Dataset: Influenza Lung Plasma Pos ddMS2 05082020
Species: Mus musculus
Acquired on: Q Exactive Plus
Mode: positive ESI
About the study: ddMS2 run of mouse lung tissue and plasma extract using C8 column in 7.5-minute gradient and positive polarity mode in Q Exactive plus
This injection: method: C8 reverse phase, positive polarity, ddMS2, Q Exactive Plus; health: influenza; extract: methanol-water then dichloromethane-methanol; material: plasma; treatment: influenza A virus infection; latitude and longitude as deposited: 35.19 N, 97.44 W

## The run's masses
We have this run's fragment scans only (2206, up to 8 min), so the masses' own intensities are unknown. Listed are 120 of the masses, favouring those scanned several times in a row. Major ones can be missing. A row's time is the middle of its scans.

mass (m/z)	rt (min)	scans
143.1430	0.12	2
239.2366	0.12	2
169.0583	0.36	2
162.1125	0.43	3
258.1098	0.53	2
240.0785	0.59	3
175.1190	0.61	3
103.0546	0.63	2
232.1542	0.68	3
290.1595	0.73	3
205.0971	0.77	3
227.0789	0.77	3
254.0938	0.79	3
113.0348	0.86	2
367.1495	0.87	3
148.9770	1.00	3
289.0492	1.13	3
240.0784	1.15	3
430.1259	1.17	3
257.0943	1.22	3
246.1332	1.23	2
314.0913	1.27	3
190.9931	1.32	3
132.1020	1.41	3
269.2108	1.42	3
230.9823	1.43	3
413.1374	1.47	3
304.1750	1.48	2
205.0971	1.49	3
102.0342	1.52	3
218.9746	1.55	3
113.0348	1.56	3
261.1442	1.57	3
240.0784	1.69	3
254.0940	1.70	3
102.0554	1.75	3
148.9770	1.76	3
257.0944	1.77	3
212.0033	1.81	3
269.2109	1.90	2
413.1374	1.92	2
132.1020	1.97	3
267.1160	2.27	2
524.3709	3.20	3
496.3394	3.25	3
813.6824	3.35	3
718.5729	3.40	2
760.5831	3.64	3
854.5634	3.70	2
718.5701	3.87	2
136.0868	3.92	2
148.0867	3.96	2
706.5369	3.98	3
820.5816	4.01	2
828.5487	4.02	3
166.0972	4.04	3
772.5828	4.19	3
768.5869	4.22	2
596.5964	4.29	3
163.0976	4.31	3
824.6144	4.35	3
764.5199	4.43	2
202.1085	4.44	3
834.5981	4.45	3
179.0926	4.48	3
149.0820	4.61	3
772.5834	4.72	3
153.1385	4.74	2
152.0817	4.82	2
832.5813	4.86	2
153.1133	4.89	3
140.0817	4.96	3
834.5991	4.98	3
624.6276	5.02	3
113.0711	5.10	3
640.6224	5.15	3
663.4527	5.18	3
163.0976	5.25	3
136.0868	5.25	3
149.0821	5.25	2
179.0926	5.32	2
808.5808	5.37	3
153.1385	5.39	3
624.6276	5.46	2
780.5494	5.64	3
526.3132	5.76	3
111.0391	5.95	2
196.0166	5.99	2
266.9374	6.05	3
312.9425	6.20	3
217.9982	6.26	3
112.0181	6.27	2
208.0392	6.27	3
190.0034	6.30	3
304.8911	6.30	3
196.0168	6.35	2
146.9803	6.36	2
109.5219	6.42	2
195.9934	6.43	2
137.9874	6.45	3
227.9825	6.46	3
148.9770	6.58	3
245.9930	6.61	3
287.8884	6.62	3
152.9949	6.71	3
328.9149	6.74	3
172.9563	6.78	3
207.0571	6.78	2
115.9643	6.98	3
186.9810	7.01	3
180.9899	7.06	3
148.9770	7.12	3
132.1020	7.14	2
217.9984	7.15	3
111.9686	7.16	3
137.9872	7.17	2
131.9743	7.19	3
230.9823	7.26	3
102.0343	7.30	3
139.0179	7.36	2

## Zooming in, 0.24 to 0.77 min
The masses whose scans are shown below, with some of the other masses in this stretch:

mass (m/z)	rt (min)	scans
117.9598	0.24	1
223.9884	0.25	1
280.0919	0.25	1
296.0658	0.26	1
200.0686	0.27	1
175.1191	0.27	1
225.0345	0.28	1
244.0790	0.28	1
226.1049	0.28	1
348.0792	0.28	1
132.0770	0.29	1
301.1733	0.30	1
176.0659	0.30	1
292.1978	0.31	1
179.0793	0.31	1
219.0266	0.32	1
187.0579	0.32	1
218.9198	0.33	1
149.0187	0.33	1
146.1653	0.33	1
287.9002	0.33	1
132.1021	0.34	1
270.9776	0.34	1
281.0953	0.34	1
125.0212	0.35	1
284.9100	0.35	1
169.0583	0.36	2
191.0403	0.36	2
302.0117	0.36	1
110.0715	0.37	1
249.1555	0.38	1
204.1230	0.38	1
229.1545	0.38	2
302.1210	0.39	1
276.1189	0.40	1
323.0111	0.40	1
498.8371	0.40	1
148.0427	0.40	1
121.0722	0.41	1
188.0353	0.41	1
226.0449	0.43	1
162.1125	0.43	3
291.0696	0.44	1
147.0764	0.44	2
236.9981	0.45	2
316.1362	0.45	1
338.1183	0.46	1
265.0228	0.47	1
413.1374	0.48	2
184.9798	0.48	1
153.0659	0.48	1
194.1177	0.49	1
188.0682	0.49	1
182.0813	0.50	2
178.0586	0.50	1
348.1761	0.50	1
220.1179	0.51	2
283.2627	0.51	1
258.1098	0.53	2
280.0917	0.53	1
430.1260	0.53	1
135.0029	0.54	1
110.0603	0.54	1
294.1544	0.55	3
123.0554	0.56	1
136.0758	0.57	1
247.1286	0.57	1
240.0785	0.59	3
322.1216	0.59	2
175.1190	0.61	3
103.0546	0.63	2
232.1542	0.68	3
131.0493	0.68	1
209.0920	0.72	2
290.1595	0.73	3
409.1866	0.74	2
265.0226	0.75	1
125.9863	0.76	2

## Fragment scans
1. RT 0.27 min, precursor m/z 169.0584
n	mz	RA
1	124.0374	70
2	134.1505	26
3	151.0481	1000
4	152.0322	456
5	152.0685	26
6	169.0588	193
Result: Best structure, with high confidence: Glutamine, NC(=O)CCC(N)C(=O)O (C5H10N2O3, [M+Na]+). Class: Carboxylic acids and derivatives.
Fragment ions: 169.0588 precursor; 152.0322 C5H7NNaO3+; 151.0481 C5H8N2NaO2+; 124.0374 C4H7NNaO2+
Possible structures for C5H10N2O3 [M+Na]+ (probability): Glutamine, NC(=O)CCC(N)C(=O)O, p=94%; not listed, p=6%

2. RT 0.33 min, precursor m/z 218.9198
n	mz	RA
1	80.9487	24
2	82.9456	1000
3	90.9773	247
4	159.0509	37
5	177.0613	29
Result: Ion formula probably C3HCl2F3NaO2+.
Fragment ions: 82.9456 CHCl2+
Possible structures for C3HCl2F3O2 [M+Na]+ (probability): dichloromethyl 2,2,2-trifluoroacetate, O=C(OC(Cl)Cl)C(F)(F)F, p=36%; not listed, p=64%

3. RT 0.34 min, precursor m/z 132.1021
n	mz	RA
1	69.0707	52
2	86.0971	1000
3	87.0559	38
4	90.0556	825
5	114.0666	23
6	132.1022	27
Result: Tentatively Leucine, CC(C)CC(N)C(=O)O or a related isomer (C6H13NO2, [M+H]+).
Fragment ions: 132.1022 precursor; 90.0556 C3H8NO2+; 86.0971 C5H12N+; 69.0707 C5H9+

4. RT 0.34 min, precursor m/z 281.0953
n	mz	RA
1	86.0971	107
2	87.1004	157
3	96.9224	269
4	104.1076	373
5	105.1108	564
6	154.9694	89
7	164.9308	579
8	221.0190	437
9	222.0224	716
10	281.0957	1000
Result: Ion formula probably C8H20NNaO6P+. The selected precursor is its M+1 isotope peak.

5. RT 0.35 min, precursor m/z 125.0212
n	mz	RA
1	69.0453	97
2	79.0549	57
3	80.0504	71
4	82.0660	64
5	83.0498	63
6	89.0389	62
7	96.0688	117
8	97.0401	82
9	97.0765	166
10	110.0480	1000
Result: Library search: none. Formula: undetermined.

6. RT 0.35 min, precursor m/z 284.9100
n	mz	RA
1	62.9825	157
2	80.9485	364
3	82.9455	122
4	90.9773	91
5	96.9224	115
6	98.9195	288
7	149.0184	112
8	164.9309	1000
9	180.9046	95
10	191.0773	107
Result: Reads as inorganic or metal-containing ion.

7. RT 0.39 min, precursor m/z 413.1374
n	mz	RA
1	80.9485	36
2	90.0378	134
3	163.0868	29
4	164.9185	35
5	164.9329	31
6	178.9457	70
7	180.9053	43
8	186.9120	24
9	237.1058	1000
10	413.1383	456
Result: Likely formula C18H24N2O7S ([M+H]+, ion C18H25N2O7S+). Class: Organooxygen compounds.
Fragment ions: 413.1383 precursor; 237.1058 C12H17N2OS+; 90.0378 C3H8NS+
Possible structures for C18H24N2O7S [M+H]+ (probability): Cc1cc(OC2OC(C(=O)O)C(O)C(O)C2O)cc(C)c1NC1=NCCCS1, p=28%; Cc1ccc(OC2OC(C(=O)O)C(O)C(O)C2O)c(C)c1NC1=NCCCS1, p=26%; not listed, p=46%

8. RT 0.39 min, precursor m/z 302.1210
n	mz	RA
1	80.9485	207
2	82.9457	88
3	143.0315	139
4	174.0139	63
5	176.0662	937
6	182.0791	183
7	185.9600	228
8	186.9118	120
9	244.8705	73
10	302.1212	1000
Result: Likely formula C11H21NO7 ([M+Na]+, ion C11H21NNaO7+).

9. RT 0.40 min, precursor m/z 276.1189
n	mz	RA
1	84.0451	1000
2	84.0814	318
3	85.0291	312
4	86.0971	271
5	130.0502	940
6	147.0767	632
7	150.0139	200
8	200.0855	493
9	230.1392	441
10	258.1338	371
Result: Composition C10H18N3O6+; not identified further. Class: Carboxylic acids and derivatives.
Fragment ions: 147.0767 C5H11N2O3+; 130.0502 C5H8NO3+; 86.0971 C5H12N+; 85.0291 C4H5O2+; 84.0814 C5H10N+; 84.0451 C4H6NO+

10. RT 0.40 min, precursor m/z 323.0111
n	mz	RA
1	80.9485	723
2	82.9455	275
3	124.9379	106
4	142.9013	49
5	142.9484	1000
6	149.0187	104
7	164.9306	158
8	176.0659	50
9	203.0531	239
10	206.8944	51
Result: Reads as inorganic or metal-containing ion.

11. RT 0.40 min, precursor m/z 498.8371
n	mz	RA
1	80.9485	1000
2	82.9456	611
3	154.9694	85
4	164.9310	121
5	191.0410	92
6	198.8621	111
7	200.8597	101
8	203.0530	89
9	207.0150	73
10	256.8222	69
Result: Reads as inorganic or metal-containing ion.

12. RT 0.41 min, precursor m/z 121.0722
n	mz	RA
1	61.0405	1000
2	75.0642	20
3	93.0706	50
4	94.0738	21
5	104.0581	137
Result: Ion formula probably C2H9N4O2+.

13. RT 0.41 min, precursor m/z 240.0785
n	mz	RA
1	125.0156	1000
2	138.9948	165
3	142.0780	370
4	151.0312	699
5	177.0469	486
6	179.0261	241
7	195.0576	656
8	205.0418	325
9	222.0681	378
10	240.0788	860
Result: [M+H]+ of C12H14ClNO2, probably Hydroxynorketamine, NC1(c2ccccc2Cl)CCCC(O)C1=O. Class: Benzene and substituted derivatives.
Fragment ions: 240.0788 precursor; 222.0681 C12H13ClNO+; 205.0418 C12H10ClO+; 195.0576 C11H12ClO+; 179.0261 C10H8ClO+; 177.0469 C11H10Cl+; 151.0312 C9H8Cl+; 142.0780 C11H10+•; 138.9948 C7H4ClO+; 125.0156 C7H6Cl+ chlorobenzyl
Possible structures for C12H14ClNO2 [M+H]+ (probability): Hydroxynorketamine, NC1(c2ccccc2Cl)CCCC(O)C1=O, p=72%; 2-amino-2-(2-chlorophenyl)-5-hydroxycyclohexan-1-one, NC1(c2ccccc2Cl)CCC(O)CC1=O, p=5%; not listed, p=23%

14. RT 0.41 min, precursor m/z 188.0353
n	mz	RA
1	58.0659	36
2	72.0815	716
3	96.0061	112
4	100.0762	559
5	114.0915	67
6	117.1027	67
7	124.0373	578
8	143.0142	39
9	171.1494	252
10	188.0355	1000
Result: [M+Na]+ of C5H11NO3S, probably Methionine sulfoxide, C[S+]([O-])CCC(N)C(=O)O.
Fragment ions: 188.0355 precursor; 143.0142 C4H8NaO2S+; 124.0373 C4H7NNaO2+; 100.0762 C5H10NO+; 96.0061 C2H3NNaO2+; 72.0815 C4H10N+; 58.0659 C3H8N+
Possible structures for C5H11NO3S [M+Na]+ (probability): Methionine sulfoxide, C[S+]([O-])CCC(N)C(=O)O, p=85%; not listed, p=15%

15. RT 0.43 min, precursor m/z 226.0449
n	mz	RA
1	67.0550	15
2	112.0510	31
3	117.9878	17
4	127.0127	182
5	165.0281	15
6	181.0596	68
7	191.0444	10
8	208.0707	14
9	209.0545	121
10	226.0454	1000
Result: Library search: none. Formula: undetermined. Small ions: 112.0510 C4H6N3O+.

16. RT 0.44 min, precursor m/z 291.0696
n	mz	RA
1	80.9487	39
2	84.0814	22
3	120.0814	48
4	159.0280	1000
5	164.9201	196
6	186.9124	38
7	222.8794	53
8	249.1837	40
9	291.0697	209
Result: Tentatively Inosine, O=c1nc[nH]c2c1ncn2C1OC(CO)C(O)C1O (C10H12N4O5, [M+Na]+). Class: Purine nucleosides. This scan alone may not settle the call.
Fragment ions: 291.0697 precursor; 159.0280 C5H4N4NaO+; 120.0814 C8H10N+
Possible structures for C10H12N4O5 [M+Na]+ (probability): Inosine, O=c1nc[nH]c2c1ncn2C1OC(CO)C(O)C1O, p=63%; Allopurinol riboside, OCC1OC(n2ncc3c(O)ncnc32)C(O)C1O, p=7%; not listed, p=30%

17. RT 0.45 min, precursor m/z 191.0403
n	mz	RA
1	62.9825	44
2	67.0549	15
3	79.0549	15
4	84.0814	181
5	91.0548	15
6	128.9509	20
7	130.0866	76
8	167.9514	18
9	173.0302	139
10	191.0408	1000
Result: Elutes with scan 1, and together they fit one molecule, C5H10N2O3, as [M+Na]+ there and [M+2Na-H]+ here. Without that clue: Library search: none. Formula: undetermined. Losses from the precursor: H2O to 173.0302.

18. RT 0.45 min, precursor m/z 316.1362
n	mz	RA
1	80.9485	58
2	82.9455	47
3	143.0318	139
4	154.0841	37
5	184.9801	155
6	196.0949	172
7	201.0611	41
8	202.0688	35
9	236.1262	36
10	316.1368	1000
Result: Tentatively CC(C)CC(NC(C=O)C(O)C(O)C(O)CO)C(=O)O or a related isomer (C12H23NO7, [M+Na]+). This scan alone may not settle the call.
Fragment ions: 316.1368 precursor; 236.1262 C11H19NNaO3+; 202.0688 C6H13NNaO5+; 196.0949 C8H15NNaO3+; 154.0841 C6H13NNaO2+; 143.0318 C4H8NaO4+
Possible structures for C12H23NO7 [M+Na]+ (probability): CC(C)CC(NC(C=O)C(O)C(O)C(O)CO)C(=O)O, p=22%; CCC(C)C(NC(C=O)C(O)C(O)C(O)CO)C(=O)O (in silico), p=4%; not listed, p=74%

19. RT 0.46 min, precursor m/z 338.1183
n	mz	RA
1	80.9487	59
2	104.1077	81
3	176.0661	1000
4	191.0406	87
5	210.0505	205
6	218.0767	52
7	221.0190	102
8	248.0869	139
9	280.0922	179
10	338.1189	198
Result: Appears at about the same time as scan 18, and the two masses fit one molecule, C12H23NO7, as [M+Na]+ there and [M+2Na-H]+ here. Going by this scan only: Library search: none. Formula: undetermined. Losses from the precursor: C6H10O5 to 176.0661. Small ions: 104.1077 C5H14NO+.

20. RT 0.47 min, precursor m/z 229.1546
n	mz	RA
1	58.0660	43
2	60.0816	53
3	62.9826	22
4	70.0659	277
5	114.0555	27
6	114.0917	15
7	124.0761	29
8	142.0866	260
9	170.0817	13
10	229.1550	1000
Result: Tentatively Tmap, CC(C(=O)N1CCCC1C(=O)[O-])[N+](C)(C)C (C11H21N2O3, [M]+). Class: Carboxylic acids and derivatives.
Fragment ions: 229.1550 precursor; 170.0817 C8H12NO3+; 142.0866 C7H12NO2+; 124.0761 C7H10NO+; 114.0917 C6H12NO+; 114.0555 C5H8NO2+; 70.0659 C4H8N+; 60.0816 C3H10N+; 58.0660 C3H8N+
Possible structures for C11H20N2O3 [M]+ (probability): Tmap, CC(C(=O)N1CCCC1C(=O)[O-])[N+](C)(C)C, p=70%; not listed, p=30%

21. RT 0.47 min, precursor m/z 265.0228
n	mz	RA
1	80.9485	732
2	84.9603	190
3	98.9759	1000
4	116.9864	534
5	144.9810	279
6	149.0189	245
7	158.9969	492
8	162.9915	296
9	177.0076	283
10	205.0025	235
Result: Probably not a sample metabolite as such: calcium adduct ion, CaC7H13O8+. This scan alone may not settle the call.

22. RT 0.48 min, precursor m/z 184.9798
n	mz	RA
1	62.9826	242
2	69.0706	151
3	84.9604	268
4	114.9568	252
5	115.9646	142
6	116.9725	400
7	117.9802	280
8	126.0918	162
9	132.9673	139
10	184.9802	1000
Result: Reads as inorganic or metal-containing ion.

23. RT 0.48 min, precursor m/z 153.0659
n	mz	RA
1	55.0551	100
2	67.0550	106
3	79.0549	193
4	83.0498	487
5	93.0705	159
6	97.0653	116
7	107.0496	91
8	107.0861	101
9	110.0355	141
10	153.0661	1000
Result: Likely formula C7H8N2O2 ([M+H]+, ion C7H9N2O2+).
Fragment ions: 153.0661 precursor; 97.0653 C6H9O+; 83.0498 C5H7O+; 79.0549 C6H7+; 67.0550 C5H7+; 55.0551 C4H7+

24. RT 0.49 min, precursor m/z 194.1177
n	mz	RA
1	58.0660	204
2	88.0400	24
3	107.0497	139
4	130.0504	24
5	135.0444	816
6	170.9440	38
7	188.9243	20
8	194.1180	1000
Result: Likely formula C11H16NO2 ([M]+, ion C11H16NO2+).
Fragment ions: 194.1180 precursor; 135.0444 C8H7O2+; 107.0497 C7H7O+; 58.0660 C3H8N+
Possible structures for C11H16NO2 [M]+ (probability): (4-carboxyphenyl)methyl-trimethylazanium, C[N+](C)(C)Cc1ccc(C(=O)O)cc1, p=57%; (3-carboxyphenyl)methyl-trimethylazanium, C[N+](C)(C)Cc1cccc(C(=O)O)c1, p=6%; not listed, p=37%

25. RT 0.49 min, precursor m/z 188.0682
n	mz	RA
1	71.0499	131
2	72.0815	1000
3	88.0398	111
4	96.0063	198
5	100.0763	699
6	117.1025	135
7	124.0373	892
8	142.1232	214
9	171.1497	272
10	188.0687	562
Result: Ion formula probably C9H11NNaO2+. This ion alone may not settle the call.
Fragment ions: 188.0687 precursor; 124.0373 C4H7NNaO2+; 100.0763 C5H10NO+; 96.0063 C2H3NNaO2+; 88.0398 C3H6NO2+; 71.0499 C4H7O+

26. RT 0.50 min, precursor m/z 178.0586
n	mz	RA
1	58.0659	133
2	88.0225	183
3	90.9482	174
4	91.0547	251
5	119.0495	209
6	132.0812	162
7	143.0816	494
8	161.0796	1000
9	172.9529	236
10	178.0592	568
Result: Ion formula probably C6H9N3NaO2+. This scan alone may not settle the call. Some main peaks are unassigned, so the spectrum may be mixed.

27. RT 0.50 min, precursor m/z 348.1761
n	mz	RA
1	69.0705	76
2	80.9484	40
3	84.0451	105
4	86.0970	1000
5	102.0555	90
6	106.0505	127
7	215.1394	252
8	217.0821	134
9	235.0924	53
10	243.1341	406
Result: Tentatively Ile-Glu-Ser, CCC(C)C(N)C(=O)NC(CCC(=O)O)C(=O)NC(CO)C(=O)O or a related isomer (C14H25N3O7, [M+H]+). Class: Polypeptides.
Fragment ions: 243.1341 C11H19N2O4+; 217.0821 C8H13N2O5+; 215.1394 C10H19N2O3+; 106.0505 C3H8NO3+; 102.0555 C4H8NO2+; 86.0970 C5H12N+; 84.0451 C4H6NO+; 69.0705 C5H9+

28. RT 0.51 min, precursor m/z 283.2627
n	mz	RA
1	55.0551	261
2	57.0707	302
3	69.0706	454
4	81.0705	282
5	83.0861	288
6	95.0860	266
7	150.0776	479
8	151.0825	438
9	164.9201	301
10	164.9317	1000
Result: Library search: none. Formula: undetermined. Small ions: 95.0860 C7H11+, 83.0861 C6H11+, 81.0705 C6H9+, 69.0706 C5H9+, 57.0707 C4H9+, 55.0551 C4H7+.

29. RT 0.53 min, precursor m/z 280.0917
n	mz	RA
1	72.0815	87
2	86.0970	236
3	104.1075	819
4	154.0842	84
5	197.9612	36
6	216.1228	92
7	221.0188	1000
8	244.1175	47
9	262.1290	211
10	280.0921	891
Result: Tentatively Glycero-3-phosphocholine, C[N+](C)(C)CCOP(=O)([O-])OCC(O)CO (C8H20NO6P, [M+Na]+). Class: Glycerophospholipids.
Fragment ions: 280.0921 precursor; 221.0188 C5H11NaO6P+; 154.0842 C6H13NNaO2+; 104.1075 C5H14NO+; 86.0970 C5H12N+; 72.0815 C4H10N+
Possible structures for C8H20NO6P [M+Na]+ (probability): Glycero-3-phosphocholine, C[N+](C)(C)CCOP(=O)([O-])OCC(O)CO, p=63%; beta-glycerylphosphocholine, C[N+](C)(C)CCOP(=O)([O-])OC(CO)CO, p=8%; not listed, p=29%

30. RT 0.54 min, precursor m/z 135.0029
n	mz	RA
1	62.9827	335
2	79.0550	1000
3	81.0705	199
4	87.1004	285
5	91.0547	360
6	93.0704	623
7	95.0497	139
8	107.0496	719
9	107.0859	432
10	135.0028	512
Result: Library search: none. Formula: undetermined.

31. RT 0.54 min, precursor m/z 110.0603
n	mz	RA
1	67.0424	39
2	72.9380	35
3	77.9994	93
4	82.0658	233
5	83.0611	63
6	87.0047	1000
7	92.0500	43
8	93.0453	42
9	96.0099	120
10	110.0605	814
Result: Ion formula probably C6H8NO+.

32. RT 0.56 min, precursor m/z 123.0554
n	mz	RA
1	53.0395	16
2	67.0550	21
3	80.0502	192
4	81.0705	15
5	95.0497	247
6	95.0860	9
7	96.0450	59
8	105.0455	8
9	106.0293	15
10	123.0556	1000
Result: Composition C6H7N2O+; not identified further.
Fragment ions: 123.0556 precursor; 106.0293 C6H4NO+; 96.0450 C5H6NO+; 80.0502 C5H6N+; 67.0550 C5H7+; 53.0395 C4H5+

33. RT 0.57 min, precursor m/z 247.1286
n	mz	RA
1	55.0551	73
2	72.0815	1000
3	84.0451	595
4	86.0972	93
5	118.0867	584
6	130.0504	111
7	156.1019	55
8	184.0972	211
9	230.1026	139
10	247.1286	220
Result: Tentatively gamma-glutamylvaline, CC(C)C(NC(=O)CCC(N)C(=O)O)C(=O)O (C10H18N2O5, [M+H]+).
Fragment ions: 247.1286 precursor; 230.1026 C10H16NO5+; 184.0972 C9H14NO3+; 156.1019 C8H14NO2+; 130.0504 C5H8NO3+; 118.0867 C5H12NO2+; 86.0972 C5H12N+; 84.0451 C4H6NO+; 72.0815 C4H10N+; 55.0551 C4H7+
Possible structures for C10H18N2O5 [M+H]+ (probability): gamma-glutamylvaline, CC(C)C(NC(=O)CCC(N)C(=O)O)C(=O)O, p=70%; 2-amino-5-[[(1S)-1-carboxybutyl]amino]-5-oxopentanoic acid, CCCC(NC(=O)CCC(N)C(=O)O)C(=O)O, p=4%; not listed, p=26%

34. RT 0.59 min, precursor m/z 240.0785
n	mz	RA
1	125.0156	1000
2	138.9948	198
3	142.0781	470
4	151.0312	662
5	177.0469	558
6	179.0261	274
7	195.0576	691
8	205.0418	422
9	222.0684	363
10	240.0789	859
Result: [M+H]+ of C12H14ClNO2, probably Hydroxynorketamine, NC1(c2ccccc2Cl)CCCC(O)C1=O. Class: Benzene and substituted derivatives.
Fragment ions: 240.0789 precursor; 222.0684 C12H13ClNO+; 205.0418 C12H10ClO+; 195.0576 C11H12ClO+; 179.0261 C10H8ClO+; 177.0469 C11H10Cl+; 151.0312 C9H8Cl+; 142.0781 C11H10+•; 138.9948 C7H4ClO+; 125.0156 C7H6Cl+ chlorobenzyl
Possible structures for C12H14ClNO2 [M+H]+ (probability): Hydroxynorketamine, NC1(c2ccccc2Cl)CCCC(O)C1=O, p=72%; 2-amino-2-(2-chlorophenyl)-5-hydroxycyclohexan-1-one, NC1(c2ccccc2Cl)CCC(O)CC1=O, p=5%; not listed, p=23%

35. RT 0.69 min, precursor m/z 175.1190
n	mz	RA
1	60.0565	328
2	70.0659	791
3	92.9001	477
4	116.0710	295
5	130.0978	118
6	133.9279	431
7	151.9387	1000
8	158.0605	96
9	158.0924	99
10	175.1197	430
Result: Composition C6H15N4O2+; not identified further. May be an in-source fragment.

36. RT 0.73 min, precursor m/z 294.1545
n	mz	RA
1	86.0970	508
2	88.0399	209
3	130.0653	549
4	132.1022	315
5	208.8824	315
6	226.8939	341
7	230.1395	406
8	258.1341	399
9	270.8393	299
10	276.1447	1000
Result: Tentatively CC(C)CC(NC(C=O)C(O)C(O)C(O)CO)C(=O)O or a related isomer (C12H23NO7, [M+H]+).
Fragment ions: 276.1447 C12H22NO6+; 258.1341 C12H20NO5+; 230.1395 C11H20NO4+; 132.1022 C6H14NO2+; 130.0653 C9H8N+; 88.0399 C3H6NO2+; 86.0970 C5H12N+

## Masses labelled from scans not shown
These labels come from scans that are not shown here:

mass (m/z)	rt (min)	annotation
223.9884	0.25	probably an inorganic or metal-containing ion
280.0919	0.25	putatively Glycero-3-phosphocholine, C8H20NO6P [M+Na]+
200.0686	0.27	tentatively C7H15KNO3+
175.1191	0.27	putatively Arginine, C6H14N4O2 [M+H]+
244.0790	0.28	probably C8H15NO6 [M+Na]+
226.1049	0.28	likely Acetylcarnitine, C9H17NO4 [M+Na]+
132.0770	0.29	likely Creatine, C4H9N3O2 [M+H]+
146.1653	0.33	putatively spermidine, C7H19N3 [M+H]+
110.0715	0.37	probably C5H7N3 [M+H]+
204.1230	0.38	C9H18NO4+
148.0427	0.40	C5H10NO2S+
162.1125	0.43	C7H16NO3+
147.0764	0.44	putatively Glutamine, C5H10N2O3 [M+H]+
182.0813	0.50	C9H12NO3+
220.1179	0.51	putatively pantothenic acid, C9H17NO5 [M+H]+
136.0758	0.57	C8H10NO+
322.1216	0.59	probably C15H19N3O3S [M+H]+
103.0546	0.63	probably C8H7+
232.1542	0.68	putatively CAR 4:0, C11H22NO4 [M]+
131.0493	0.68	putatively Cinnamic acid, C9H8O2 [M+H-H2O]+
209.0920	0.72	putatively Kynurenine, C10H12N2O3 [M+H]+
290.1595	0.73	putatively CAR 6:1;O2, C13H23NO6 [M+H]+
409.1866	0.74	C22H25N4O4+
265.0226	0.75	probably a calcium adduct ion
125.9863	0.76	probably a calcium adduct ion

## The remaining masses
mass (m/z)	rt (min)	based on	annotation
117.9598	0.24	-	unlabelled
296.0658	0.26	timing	probably [M+K]+ of the molecule that gives 280.0919 (putatively Glycero-3-phosphocholine)
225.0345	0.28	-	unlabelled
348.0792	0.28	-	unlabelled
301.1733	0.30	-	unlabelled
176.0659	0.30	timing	probably [M+2Na-H]+ of the molecule that gives 132.1021 (tentatively Leucine or an isomer)
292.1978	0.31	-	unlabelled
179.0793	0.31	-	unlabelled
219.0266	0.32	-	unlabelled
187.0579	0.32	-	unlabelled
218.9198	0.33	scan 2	tentatively C3HCl2F3NaO2+
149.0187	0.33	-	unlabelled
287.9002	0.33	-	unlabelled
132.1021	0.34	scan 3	tentatively Leucine or an isomer, C6H13NO2 [M+H]+
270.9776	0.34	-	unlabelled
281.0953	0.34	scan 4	perhaps an isotope peak of C8H20NNaO6P+
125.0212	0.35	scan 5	unlabelled
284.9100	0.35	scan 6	probably an inorganic or metal-containing ion
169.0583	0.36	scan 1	Glutamine, C5H10N2O3 [M+Na]+
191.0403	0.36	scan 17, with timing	probably [M+2Na-H]+ of the molecule that gives 169.0583 (Glutamine)
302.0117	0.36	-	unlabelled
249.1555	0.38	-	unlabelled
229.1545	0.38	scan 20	tentatively Tmap, C11H21N2O3 [M]+
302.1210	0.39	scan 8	probably C11H21NO7 [M+Na]+
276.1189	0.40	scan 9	C10H18N3O6+
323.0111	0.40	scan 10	probably an inorganic or metal-containing ion
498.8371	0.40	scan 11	probably an inorganic or metal-containing ion
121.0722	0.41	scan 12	tentatively C2H9N4O2+
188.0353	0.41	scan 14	likely Methionine sulfoxide, C5H11NO3S [M+Na]+
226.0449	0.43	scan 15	unlabelled
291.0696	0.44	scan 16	tentatively Inosine, C10H12N4O5 [M+Na]+
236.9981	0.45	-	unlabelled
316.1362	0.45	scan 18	tentatively CC(C)CC(NC(C=O)C(O)C(O)C(O)CO)C(=O)O or an isomer, C12H23NO7 [M+Na]+
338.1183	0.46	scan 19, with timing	probably [M+2Na-H]+ of the molecule that gives 316.1362 (tentatively CC(C)CC(NC(C=O)C(O)C(O)C(O)CO)C(=O)O or an isomer)
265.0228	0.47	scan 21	probably a calcium adduct ion
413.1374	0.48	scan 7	probably C18H24N2O7S [M+H]+
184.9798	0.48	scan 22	probably an inorganic or metal-containing ion
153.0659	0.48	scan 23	probably C7H8N2O2 [M+H]+
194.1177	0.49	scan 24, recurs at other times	probably C11H16NO2 [M]+ (perhaps background, or a peak's tail)
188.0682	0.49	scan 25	tentatively C9H11NNaO2+
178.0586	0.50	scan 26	tentatively C6H9N3NaO2+ (the spectrum may be mixed)
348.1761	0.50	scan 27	tentatively Ile-Glu-Ser or an isomer, C14H25N3O7 [M+H]+
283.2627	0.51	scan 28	unlabelled
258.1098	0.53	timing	probably [M+H]+ of the molecule that gives 280.0917 (tentatively Glycero-3-phosphocholine)
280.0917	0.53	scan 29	tentatively Glycero-3-phosphocholine, C8H20NO6P [M+Na]+
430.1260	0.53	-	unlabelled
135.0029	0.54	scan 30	unlabelled
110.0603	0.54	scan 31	tentatively C6H8NO+
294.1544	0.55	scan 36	tentatively CC(C)CC(NC(C=O)C(O)C(O)C(O)CO)C(=O)O or an isomer, C12H23NO7 [M+H]+
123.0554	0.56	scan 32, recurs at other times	C6H7N2O+ (perhaps background, or a peak's tail)
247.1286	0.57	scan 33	tentatively gamma-glutamylvaline, C10H18N2O5 [M+H]+
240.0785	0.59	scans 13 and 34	likely Hydroxynorketamine, C12H14ClNO2 [M+H]+
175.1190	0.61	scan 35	probably C6H15N4O2+

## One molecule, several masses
- At 0.25 min, 2 masses probably come from one molecule, putatively Glycero-3-phosphocholine (C8H20NO6P): 280.0919 [M+Na]+ and 296.0658 [M+K]+.
- At 0.34 min, 2 masses probably come from one molecule, tentatively Leucine or an isomer (C6H13NO2): 132.1021 [M+H]+ and 176.0659 [M+2Na-H]+.
- At 0.36 min, 2 masses probably come from one molecule, Glutamine (C5H10N2O3): 169.0583 [M+Na]+ and 191.0403 [M+2Na-H]+.
- At 0.45 min, 2 masses probably come from one molecule, tentatively CC(C)CC(NC(C=O)C(O)C(O)C(O)CO)C(=O)O or an isomer (C12H23NO7): 316.1362 [M+Na]+ and 338.1183 [M+2Na-H]+.
- At 0.53 min, 2 masses probably come from one molecule, tentatively Glycero-3-phosphocholine (C8H20NO6P): 280.0917 [M+Na]+ and 258.1098 [M+H]+.